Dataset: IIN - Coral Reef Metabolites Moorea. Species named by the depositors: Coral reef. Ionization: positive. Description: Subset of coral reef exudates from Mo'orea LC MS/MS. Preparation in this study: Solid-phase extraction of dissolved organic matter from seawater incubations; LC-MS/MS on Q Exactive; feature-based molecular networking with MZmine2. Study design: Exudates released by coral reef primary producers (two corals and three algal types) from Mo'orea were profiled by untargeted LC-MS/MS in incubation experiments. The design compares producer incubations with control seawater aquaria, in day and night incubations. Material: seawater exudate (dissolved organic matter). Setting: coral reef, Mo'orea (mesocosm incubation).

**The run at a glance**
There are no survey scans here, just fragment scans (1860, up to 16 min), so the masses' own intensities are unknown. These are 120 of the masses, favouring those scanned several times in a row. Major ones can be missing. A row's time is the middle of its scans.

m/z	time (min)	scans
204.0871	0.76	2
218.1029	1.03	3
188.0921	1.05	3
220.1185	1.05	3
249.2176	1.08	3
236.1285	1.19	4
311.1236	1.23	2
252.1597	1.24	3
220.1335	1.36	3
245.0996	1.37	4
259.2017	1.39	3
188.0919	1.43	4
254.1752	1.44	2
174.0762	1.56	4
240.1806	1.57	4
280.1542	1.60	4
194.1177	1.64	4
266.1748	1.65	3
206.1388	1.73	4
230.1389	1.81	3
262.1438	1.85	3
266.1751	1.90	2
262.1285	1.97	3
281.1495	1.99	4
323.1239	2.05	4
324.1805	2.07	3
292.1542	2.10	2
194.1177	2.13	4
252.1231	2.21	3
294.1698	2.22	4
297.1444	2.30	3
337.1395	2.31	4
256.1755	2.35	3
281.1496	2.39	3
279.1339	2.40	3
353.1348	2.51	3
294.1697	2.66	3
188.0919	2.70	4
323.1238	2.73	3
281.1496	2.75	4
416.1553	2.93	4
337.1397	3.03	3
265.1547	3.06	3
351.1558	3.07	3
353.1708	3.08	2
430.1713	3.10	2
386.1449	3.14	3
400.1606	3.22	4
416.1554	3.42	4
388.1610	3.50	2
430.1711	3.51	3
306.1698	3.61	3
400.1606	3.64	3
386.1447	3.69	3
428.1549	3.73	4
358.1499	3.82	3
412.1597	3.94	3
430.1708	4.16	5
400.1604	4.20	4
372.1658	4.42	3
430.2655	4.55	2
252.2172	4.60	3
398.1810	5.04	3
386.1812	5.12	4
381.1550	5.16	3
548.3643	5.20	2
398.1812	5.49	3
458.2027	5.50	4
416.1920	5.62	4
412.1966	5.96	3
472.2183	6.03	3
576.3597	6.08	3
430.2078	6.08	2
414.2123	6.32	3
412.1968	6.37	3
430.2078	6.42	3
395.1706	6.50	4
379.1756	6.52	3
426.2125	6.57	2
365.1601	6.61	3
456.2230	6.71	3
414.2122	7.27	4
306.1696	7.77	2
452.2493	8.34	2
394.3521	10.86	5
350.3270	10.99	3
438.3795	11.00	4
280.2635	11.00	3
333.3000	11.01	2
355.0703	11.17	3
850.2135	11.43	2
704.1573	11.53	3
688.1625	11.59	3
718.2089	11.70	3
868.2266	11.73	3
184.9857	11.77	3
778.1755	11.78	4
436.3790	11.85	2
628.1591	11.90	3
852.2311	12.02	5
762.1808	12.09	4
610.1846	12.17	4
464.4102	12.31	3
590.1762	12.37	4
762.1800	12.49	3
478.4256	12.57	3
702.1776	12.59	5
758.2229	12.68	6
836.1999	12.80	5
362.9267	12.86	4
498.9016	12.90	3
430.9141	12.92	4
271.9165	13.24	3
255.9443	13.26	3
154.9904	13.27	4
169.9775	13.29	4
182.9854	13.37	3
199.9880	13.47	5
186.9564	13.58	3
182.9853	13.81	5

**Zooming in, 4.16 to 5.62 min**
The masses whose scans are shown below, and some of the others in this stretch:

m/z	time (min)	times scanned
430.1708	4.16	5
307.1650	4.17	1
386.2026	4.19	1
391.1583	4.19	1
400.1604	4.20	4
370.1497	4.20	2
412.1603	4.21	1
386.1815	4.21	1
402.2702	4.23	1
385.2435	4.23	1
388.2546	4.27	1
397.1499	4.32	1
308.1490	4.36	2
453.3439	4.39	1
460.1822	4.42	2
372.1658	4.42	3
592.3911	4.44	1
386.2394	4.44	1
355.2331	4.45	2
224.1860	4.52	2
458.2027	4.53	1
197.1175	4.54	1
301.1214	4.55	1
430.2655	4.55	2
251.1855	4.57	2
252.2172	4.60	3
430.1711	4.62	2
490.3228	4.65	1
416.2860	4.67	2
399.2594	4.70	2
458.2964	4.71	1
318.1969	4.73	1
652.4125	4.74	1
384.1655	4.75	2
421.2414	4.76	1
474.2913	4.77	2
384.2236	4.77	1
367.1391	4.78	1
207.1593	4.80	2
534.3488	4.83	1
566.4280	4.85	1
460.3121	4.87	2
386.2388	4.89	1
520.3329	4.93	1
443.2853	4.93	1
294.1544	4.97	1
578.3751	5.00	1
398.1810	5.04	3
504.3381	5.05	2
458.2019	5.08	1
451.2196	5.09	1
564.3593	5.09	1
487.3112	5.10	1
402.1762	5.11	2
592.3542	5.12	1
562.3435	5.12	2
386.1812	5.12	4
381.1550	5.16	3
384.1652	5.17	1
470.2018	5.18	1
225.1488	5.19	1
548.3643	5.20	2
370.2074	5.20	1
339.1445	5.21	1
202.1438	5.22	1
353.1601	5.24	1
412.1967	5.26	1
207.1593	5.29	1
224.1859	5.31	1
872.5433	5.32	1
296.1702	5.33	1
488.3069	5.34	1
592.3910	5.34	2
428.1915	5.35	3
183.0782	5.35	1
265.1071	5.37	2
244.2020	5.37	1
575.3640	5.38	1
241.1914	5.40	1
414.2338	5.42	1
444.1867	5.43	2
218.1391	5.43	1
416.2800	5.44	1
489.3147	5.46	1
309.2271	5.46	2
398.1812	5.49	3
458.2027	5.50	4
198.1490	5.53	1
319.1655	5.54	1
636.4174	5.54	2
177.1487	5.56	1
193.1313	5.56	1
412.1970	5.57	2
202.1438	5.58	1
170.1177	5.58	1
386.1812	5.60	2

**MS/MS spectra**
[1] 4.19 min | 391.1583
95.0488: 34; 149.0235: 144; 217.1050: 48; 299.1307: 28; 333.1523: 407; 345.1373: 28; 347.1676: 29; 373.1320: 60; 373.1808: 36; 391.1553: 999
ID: Unknown.

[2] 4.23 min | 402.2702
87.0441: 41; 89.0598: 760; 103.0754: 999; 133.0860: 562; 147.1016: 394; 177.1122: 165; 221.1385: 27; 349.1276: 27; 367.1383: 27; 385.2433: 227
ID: Mass differences fit NH3 to 385.2433. Peaks explained: 133.0860 C6H13O3+, 103.0754 C5H11O2+, 89.0598 C4H9O2+. [M+NH4]+ of C17H36O9, probably COCCOCCOCCOCCOCCOCCOCCOCCO. Likely class: Organooxygen compounds.
Candidates for C17H36O9 [M+NH4]+, with the chance of each:
- COCCOCCOCCOCCOCCOCCOCCOCCO: 77%
- something else: 23%

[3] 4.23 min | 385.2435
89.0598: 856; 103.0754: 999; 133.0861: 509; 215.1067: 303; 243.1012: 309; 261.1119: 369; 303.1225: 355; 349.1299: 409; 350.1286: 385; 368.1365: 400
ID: Comes out with scan 2, and together they fit one molecule, C17H36O9, as [M+NH4]+ there and [M+H]+ here. The ion is then C17H37O9+.
Candidates for C17H36O9 [M+H]+, with the chance of each:
- COCCOCCOCCOCCOCCOCCOCCOCCO: 38%
- OCCOCCCOCCOCCOCCOCCOCCOCCO (in silico): 3%
- something else: 59%

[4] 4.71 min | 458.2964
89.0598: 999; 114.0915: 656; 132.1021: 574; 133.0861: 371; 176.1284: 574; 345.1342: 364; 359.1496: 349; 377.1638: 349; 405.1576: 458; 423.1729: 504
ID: Best ion formula, uncertain: C20H44NO10+. This ion alone may not settle the call. Much of the strong signal is not assigned to this ion.

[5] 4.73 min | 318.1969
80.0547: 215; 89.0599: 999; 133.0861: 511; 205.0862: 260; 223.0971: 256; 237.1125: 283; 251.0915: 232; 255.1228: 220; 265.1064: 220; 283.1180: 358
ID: Small ions: 89.0599 C4H9O2+. Commonly read as 89.0599 (polyethylene glycol unit), though other structures fit.

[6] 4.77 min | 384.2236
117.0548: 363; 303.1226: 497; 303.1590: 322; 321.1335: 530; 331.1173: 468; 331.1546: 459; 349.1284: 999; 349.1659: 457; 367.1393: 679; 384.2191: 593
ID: Small ions: 117.0548 C5H9O3+.

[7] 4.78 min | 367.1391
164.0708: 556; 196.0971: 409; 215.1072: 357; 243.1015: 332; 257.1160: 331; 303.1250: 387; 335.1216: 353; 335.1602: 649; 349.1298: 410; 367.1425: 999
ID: No confident match or formula.

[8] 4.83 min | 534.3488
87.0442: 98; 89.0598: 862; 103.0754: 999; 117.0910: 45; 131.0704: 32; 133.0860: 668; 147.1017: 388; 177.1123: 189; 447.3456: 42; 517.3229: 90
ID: Fragments: 147.1017 C7H15O3+, 133.0860 C6H13O3+, 103.0754 C5H11O2+, 89.0598 C4H9O2+. [M+NH4]+ of C23H48O12, probably COCCOCCOCCOCCOCCOCCOCCOCCOCCOCCOCCO.
Candidates for C23H48O12 [M+NH4]+, with the chance of each:
- COCCOCCOCCOCCOCCOCCOCCOCCOCCOCCOCCO: 77%
- something else: 23%

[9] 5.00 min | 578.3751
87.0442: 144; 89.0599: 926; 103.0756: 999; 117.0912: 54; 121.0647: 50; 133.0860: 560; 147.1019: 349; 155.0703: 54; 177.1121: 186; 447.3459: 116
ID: Peaks explained: 177.1121 C8H17O4+, 147.1019 C7H15O3+, 133.0860 C6H13O3+, 103.0756 C5H11O2+, 89.0599 C4H9O2+, 87.0442 C4H7O2+. [M+NH4]+ of C25H52O13; best candidate, uncertain: COCCOCCOCCOCCOCCOCCOCCOCCOCCOCCOCCOCCO.
Candidates for C25H52O13 [M+NH4]+, with the chance of each:
- COCCOCCOCCOCCOCCOCCOCCOCCOCCOCCOCCOCCO: 67%
- something else: 33%

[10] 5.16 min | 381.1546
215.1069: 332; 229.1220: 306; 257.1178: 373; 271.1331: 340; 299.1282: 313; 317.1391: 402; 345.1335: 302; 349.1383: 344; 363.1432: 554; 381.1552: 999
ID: Fragments: 363.1432 C19H23O7+, 317.1391 C18H21O5+. Composition C19H25O8+; not identified further.

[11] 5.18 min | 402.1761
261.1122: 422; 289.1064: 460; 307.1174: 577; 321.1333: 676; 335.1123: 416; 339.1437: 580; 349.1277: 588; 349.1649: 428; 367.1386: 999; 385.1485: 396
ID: Peaks explained: 367.1386 C18H23O8+, 349.1277 C18H21O7+, 339.1437 C17H23O7+, 321.1333 C17H21O6+, 307.1174 C16H19O6+, 289.1064 C16H17O5+. Ion C18H28NO9+, likely [M+NH4]+ of C18H24O9; structure open.

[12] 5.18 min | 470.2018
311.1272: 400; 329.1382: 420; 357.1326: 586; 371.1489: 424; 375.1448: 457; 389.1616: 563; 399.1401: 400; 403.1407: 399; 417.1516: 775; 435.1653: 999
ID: Fragment formulas: 435.1653 C22H27O9+, 375.1448 C20H23O7+, 371.1489 C21H23O6+, 357.1326 C20H21O6+, 329.1382 C19H21O5+, 311.1272 C19H19O4+. Composition C22H32NO10+; not identified further.

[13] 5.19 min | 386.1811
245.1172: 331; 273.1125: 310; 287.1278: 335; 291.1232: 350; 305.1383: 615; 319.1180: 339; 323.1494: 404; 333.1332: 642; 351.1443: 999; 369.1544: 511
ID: Fragments: 369.1544 C18H25O8+, 351.1443 C18H23O7+, 333.1332 C18H21O6+, 323.1494 C17H23O6+, 305.1383 C17H21O5+, 291.1232 C16H19O5+. Ion C18H28NO8+, likely [M+NH4]+ of C18H24O8; structure open.

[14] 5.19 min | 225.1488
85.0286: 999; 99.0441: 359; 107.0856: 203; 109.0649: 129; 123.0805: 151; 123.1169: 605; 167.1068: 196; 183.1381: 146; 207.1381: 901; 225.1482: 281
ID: Assigned ions: 207.1381 C13H19O2+, 167.1068 C10H15O2+, 123.1169 C9H15+, 107.0856 C8H11+, 99.0441 C5H7O2+, 85.0286 C4H5O2+. Composition C13H21O3+; not identified further.

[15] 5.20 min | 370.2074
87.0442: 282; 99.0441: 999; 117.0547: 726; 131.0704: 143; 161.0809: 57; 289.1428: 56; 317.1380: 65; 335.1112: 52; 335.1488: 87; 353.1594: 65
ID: Fragment formulas: 131.0704 C6H11O3+, 117.0547 C5H9O3+, 99.0441 C5H7O2+, 87.0442 C4H7O2+. Ion C15H32NO9+, likely [M+NH4]+ of C15H28O9; structure open. Likely class: Carboxylic acids and derivatives.
Candidates for C15H28O9 [M+NH4]+, with the chance of each:
- COC(=O)CCOCCOCCOCCOCCOCCC(=O)O: 10%
- COC(=O)CCOCCOCCOCCOCCOCC(=O)OC: 4%
- something else: 86%

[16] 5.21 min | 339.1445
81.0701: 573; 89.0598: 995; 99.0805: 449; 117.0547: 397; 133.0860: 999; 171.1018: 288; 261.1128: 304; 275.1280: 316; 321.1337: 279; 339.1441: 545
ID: Fragment formulas: 133.0860 C6H13O3+, 89.0598 C4H9O2+, 81.0701 C6H9+. Composition C17H23O7+; not identified further.

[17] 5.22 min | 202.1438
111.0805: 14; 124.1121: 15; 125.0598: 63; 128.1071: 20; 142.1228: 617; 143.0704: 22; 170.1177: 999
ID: Assigned product ions: 170.1177 C9H16NO2+, 142.1228 C8H16NO+, 125.0598 C7H9O2+. Composition C10H20NO3+; not identified further.

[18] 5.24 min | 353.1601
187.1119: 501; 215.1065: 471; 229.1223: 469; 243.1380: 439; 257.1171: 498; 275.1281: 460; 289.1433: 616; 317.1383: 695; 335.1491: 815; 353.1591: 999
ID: Fragment formulas: 335.1491 C18H23O6+, 317.1383 C18H21O5+. Ion C18H25O7+, likely [M+H]+ of C18H24O7; structure open.

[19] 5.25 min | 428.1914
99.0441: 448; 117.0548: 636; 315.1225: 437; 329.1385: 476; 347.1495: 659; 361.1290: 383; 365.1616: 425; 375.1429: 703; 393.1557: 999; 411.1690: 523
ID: Ion C20H30NO9+, likely [M+NH4]+ of C20H26O9; structure open.

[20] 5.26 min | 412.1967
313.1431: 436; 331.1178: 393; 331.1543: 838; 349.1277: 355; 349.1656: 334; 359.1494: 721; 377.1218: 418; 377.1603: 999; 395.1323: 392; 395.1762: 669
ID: Peaks explained: 377.1603 C20H25O7+, 359.1494 C20H23O6+, 331.1543 C19H23O5+, 313.1431 C19H21O4+. Ion C20H30NO8+, likely [M+NH4]+ of C20H26O8; structure open.

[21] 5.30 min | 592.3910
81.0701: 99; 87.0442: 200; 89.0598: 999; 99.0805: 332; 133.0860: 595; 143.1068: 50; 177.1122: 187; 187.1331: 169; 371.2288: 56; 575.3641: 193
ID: Fragments: 133.0860 C6H13O3+, 99.0805 C6H11O+, 89.0598 C4H9O2+, 87.0442 C4H7O2+. Ion C26H58NO13+, likely [M+NH4]+ of C26H54O13; structure open. Likely class: Organooxygen compounds.

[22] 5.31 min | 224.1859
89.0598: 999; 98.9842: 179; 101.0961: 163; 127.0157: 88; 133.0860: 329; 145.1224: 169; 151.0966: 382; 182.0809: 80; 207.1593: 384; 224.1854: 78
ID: Fragments: 207.1593 C10H23O4+, 89.0598 C4H9O2+. C10H22O4, seen as [M+NH4]+; assigned to Triethylene glycol monobutyl ether, CCCCOCCOCCOCCO. Likely class: Organooxygen compounds.
Candidates for C10H22O4 [M+NH4]+, with the chance of each:
- Triethylene glycol monobutyl ether, CCCCOCCOCCOCCO: 94%
- something else: 6%

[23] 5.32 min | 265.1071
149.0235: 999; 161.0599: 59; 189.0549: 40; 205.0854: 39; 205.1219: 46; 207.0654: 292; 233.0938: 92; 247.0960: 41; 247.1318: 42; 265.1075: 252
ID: Fragment formulas: 207.0654 C11H11O4+, 149.0235 C8H5O3+. Composition C14H17O5+; not identified further.

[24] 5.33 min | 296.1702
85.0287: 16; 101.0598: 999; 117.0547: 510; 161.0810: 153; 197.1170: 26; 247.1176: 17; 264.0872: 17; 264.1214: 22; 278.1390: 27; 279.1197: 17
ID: Peaks explained: 161.0810 C7H13O4+, 117.0547 C5H9O3+, 101.0598 C5H9O2+. Ion C12H26NO7+, likely [M+NH4]+ of C12H22O7; structure open.

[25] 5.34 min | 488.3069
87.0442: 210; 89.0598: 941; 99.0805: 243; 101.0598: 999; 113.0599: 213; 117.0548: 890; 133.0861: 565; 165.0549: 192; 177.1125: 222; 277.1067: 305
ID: Peaks explained: 177.1125 C8H17O4+, 133.0861 C6H13O3+, 117.0548 C5H9O3+, 101.0598 C5H9O2+, 99.0805 C6H11O+, 89.0598 C4H9O2+. Ion C21H46NO11+, likely [M+NH4]+ of C21H42O11; structure open.

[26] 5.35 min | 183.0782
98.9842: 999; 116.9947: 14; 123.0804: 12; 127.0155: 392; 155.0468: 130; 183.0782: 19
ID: Fragments: 155.0468 C4H12O4P+, 127.0155 C2H8O4P+, 98.9842 H4O4P+. C6H15O4P, seen as [M+H]+; assigned to Triethyl phosphate, CCOP(=O)(OCC)OCC. Likely class: Organic phosphoric acids and derivatives.
Candidates for C6H15O4P [M+H]+, with the chance of each:
- Triethyl phosphate, CCOP(=O)(OCC)OCC: 98%
- something else: 2%

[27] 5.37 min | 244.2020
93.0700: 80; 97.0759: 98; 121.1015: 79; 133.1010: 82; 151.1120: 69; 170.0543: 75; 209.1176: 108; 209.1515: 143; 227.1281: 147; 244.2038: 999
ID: Small ions: 121.1015 C9H13+, 97.0759 C5H9N2+, 93.0700 C7H9+.

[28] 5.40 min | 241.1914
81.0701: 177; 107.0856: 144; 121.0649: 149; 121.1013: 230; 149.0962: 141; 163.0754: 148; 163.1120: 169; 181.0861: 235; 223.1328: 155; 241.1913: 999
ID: Composition C13H25N2O2+; not identified further. This scan alone may not settle the call.

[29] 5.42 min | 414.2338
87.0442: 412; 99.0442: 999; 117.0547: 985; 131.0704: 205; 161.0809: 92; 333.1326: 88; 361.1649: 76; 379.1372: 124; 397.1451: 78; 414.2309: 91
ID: Assigned product ions: 117.0547 C5H9O3+, 99.0442 C5H7O2+, 87.0442 C4H7O2+. Ion C17H36NO10+, likely [M+NH4]+ of C17H32O10; structure open. Likely class: Carboxylic acids and derivatives.
Candidates for C17H32O10 [M+NH4]+, with the chance of each:
- COC(=O)CCOCCOCCOCCOCCOCCOCCC(=O)O: 22%
- COC(=O)CCOCCOCCOCCOCCOCCOCC(=O)OC: 10%
- something else: 68%

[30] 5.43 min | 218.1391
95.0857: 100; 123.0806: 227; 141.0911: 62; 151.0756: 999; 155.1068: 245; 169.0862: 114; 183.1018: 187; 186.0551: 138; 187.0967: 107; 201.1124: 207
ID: Assigned ions: 155.1068 C9H15O2+, 151.0756 C9H11O2+, 123.0806 C8H11O+. Ion C10H20NO4+, likely [M+NH4]+ of C10H16O4; structure open.
Candidates for C10H16O4 [M+NH4]+, with the chance of each:
- methyl 5-(5-oxooxolan-2-yl)pentanoate, COC(=O)CCCCC1CCC(=O)O1: 8%
- methyl 4-[(3R,5R)-5-methyl-2-oxooxolan-3-yl]butanoate, COC(=O)CCCC1CC(C)OC1=O: 7%
- methyl 3-(2,2-dimethyl-5-oxooxolan-3-yl)propanoate, COC(=O)CCC1CC(=O)OC1(C)C: 6%
- something else: 79%

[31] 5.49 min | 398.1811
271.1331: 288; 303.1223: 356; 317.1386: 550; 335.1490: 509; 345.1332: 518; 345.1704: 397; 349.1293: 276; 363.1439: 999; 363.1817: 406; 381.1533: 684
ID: Peaks explained: 381.1533 C19H25O8+, 363.1439 C19H23O7+. Ion C19H28NO8+, likely [M+NH4]+ of C19H24O8; structure open.

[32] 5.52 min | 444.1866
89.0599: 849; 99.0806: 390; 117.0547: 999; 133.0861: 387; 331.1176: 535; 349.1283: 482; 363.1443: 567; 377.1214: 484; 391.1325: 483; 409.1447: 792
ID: Peaks explained: 117.0547 C5H9O3+, 89.0599 C4H9O2+. Composition C20H30NO10+; not identified further.

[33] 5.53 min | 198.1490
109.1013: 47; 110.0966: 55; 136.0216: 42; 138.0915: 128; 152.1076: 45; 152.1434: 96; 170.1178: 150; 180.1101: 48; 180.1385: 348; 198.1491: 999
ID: Assigned product ions: 180.1385 C11H18NO+, 170.1178 C9H16NO2+, 152.1434 C10H18N+, 138.0915 C8H12NO+. Composition C11H20NO2+; not identified further.

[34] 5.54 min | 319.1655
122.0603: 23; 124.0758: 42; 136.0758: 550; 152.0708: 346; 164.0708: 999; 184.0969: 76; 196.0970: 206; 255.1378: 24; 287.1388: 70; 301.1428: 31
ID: Assigned ions: 287.1388 C16H19N2O3+, 196.0970 C10H14NO3+, 184.0969 C9H14NO3+, 164.0708 C9H10NO2+, 152.0708 C8H10NO2+, 136.0758 C8H10NO+. Ion C17H23N2O4+, likely [M+H]+ of C17H22N2O4; structure open.

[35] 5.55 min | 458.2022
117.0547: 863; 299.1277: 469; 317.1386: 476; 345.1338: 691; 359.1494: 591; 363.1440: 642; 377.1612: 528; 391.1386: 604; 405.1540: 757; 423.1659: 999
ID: Assigned ions: 423.1659 C21H27O9+, 405.1540 C21H25O8+, 117.0547 C5H9O3+. Ion C21H32NO10+, likely [M+NH4]+ of C21H28O10; structure open.

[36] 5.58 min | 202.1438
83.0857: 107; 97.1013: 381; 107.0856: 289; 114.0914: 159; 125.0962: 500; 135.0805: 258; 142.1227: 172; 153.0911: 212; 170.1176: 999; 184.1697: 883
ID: Fragments: 170.1176 C9H16NO2+, 125.0962 C8H13O+, 97.1013 C7H13+. Ion C10H20NO3+, likely [M+H]+ of C10H19NO3; structure open. Likely class: Fatty Acyls.
Candidates for C10H19NO3 [M+H]+, with the chance of each:
- methyl 9-amino-9-oxononanoate, COC(=O)CCCCCCCC(N)=O: 42%
- 10-amino-10-oxodecanoic acid, NC(=O)CCCCCCCCC(=O)O: 3%
- 8-amino-3,6-dimethyl-8-oxooctanoic acid, CC(CCC(C)CC(=O)O)CC(N)=O: 3%
- something else: 52%

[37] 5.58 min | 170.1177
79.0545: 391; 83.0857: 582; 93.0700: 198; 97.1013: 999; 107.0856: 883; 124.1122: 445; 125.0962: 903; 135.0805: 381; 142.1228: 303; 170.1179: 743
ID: Composition C9H16NO2+; not identified further. May be an in-source fragment.

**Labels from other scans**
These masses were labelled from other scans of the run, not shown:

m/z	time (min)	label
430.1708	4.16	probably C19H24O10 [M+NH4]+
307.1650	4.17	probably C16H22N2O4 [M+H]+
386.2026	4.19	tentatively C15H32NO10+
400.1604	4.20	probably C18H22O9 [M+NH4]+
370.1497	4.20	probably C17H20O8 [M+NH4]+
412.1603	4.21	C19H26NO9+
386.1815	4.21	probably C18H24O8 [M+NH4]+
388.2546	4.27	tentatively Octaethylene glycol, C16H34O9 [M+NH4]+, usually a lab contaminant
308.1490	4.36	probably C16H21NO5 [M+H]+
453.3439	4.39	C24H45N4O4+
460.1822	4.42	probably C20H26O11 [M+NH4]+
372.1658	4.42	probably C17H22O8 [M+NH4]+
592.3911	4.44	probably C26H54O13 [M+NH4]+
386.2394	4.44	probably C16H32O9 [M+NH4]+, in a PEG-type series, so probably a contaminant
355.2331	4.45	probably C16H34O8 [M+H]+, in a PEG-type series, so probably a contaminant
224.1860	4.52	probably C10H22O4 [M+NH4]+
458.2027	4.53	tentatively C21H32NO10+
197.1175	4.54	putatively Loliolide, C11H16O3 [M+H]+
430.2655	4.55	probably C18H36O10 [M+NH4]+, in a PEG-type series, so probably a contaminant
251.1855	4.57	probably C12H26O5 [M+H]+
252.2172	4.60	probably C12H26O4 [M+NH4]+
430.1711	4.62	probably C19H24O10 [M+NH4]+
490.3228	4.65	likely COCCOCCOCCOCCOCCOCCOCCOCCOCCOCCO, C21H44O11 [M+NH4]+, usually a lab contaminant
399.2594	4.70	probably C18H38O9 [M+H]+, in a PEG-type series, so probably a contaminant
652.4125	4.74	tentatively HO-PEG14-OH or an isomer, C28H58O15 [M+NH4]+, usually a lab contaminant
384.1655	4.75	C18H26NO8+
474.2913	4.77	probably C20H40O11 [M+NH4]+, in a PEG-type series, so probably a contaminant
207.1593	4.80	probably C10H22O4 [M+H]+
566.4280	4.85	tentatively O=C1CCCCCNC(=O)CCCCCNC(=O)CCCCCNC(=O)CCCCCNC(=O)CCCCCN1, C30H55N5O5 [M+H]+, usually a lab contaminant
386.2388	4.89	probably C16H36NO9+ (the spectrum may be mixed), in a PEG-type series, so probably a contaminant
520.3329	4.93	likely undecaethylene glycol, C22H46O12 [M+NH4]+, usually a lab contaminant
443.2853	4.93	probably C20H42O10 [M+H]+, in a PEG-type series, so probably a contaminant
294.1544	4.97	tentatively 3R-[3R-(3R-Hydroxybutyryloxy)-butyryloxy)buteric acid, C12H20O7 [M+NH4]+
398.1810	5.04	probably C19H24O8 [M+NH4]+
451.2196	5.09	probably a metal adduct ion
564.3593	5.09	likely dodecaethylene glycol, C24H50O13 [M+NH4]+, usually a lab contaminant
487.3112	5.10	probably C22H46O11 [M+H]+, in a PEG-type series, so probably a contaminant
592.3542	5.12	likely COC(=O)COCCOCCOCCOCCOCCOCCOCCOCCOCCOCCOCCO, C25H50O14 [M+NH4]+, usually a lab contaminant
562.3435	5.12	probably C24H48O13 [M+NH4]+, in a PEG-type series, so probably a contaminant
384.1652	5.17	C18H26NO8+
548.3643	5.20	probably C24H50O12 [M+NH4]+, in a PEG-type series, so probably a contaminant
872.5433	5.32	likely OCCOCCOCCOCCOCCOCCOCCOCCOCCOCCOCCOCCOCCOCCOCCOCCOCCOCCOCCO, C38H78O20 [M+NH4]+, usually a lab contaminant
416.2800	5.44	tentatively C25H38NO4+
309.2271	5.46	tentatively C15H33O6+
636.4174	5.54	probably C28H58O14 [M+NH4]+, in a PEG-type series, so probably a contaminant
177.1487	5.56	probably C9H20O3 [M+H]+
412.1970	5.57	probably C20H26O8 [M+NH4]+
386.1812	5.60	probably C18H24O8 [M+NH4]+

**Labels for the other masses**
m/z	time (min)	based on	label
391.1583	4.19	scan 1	unassigned
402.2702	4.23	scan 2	likely COCCOCCOCCOCCOCCOCCOCCOCCO, C17H36O9 [M+NH4]+, usually a lab contaminant
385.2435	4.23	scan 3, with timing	probably [M+H]+ of the molecule that gives 402.2702 (likely COCCOCCOCCOCCOCCOCCOCCOCCO), usually a lab contaminant
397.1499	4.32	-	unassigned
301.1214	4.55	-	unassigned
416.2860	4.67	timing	probably [M+NH4]+ of the molecule that gives 399.2594 (C18H38O9), in a PEG-type series, so probably a contaminant
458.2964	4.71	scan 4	tentatively C20H44NO10+ (the spectrum may be mixed)
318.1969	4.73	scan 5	unassigned
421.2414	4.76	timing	probably [M+Na]+ of the molecule that gives 399.2594 (C18H38O9), in a PEG-type series, so probably a contaminant
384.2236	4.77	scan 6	unassigned
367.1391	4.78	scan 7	unassigned
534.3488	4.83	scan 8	likely COCCOCCOCCOCCOCCOCCOCCOCCOCCOCCOCCO, C23H48O12 [M+NH4]+, usually a lab contaminant
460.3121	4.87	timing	probably [M+NH4]+ of the molecule that gives 443.2853 (C20H42O10), in a PEG-type series, so probably a contaminant
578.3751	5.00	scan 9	tentatively COCCOCCOCCOCCOCCOCCOCCOCCOCCOCCOCCOCCO, C25H52O13 [M+NH4]+, usually a lab contaminant
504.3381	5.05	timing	probably [M+NH4]+ of the molecule that gives 487.3112 (C22H46O11), in a PEG-type series, so probably a contaminant
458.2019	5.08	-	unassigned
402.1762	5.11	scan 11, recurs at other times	probably C18H24O9 [M+NH4]+ (perhaps background, or a peak's tail)
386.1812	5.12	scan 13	probably C18H24O8 [M+NH4]+
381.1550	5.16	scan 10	C19H25O8+
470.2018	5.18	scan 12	C22H32NO10+
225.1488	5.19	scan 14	C13H21O3+
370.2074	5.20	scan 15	probably C15H28O9 [M+NH4]+
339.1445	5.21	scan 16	C17H23O7+
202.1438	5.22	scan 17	C10H20NO3+
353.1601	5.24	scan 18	probably C18H24O7 [M+H]+
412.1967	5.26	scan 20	probably C20H26O8 [M+NH4]+
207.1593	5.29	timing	probably [M+H]+ of the molecule that gives 224.1859 (Triethylene glycol monobutyl ether), usually a lab contaminant
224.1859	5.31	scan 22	Triethylene glycol monobutyl ether, C10H22O4 [M+NH4]+, usually a lab contaminant
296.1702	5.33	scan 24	probably C12H22O7 [M+NH4]+
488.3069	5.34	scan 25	probably C21H42O11 [M+NH4]+, in a PEG-type series, so probably a contaminant
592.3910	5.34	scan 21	probably C26H54O13 [M+NH4]+, in a PEG-type series, so probably a contaminant
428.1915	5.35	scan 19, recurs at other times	probably C20H26O9 [M+NH4]+ (perhaps background, or a peak's tail)
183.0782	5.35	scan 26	Triethyl phosphate, C6H15O4P [M+H]+, usually a lab contaminant
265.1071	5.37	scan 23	C14H17O5+
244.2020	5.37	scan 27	unassigned
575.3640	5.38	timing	probably [M+H]+ of the molecule that gives 592.3910 (C26H54O13), in a PEG-type series, so probably a contaminant
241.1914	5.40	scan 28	probably C13H25N2O2+
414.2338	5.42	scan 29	probably C17H32O10 [M+NH4]+
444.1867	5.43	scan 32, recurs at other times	C20H30NO10+ (perhaps background, or a peak's tail)
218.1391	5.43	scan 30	probably C10H16O4 [M+NH4]+
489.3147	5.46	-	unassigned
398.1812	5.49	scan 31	probably C19H24O8 [M+NH4]+
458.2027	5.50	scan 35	probably C21H28O10 [M+NH4]+
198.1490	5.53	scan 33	C11H20NO2+
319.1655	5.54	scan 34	probably C17H22N2O4 [M+H]+
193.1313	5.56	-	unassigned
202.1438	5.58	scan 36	probably C10H19NO3 [M+H]+
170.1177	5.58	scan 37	C9H16NO2+

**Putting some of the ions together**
- At 4.23 min, 2 masses probably come from one molecule, likely COCCOCCOCCOCCOCCOCCOCCOCCO (C17H36O9), usually a lab contaminant: 402.2702 [M+NH4]+ and 385.2435 [M+H]+.
- At 4.70 min, 3 masses probably come from one molecule, C18H38O9, in a PEG-type series, so probably a contaminant: 399.2594 [M+H]+, 421.2414 [M+Na]+ and 416.2860 [M+NH4]+.
- At 4.93 min, 2 masses probably come from one molecule, C20H42O10, in a PEG-type series, so probably a contaminant: 443.2853 [M+H]+ and 460.3121 [M+NH4]+.
- At 5.10 min, 2 masses probably come from one molecule, C22H46O11, in a PEG-type series, so probably a contaminant: 487.3112 [M+H]+ and 504.3381 [M+NH4]+.
- At 5.31 min, 2 masses probably come from one molecule, Triethylene glycol monobutyl ether (C10H22O4), usually a lab contaminant: 224.1859 [M+NH4]+ and 207.1593 [M+H]+.
- At 5.34 min, 2 masses probably come from one molecule, C26H54O13, in a PEG-type series, so probably a contaminant: 592.3910 [M+NH4]+ and 575.3640 [M+H]+.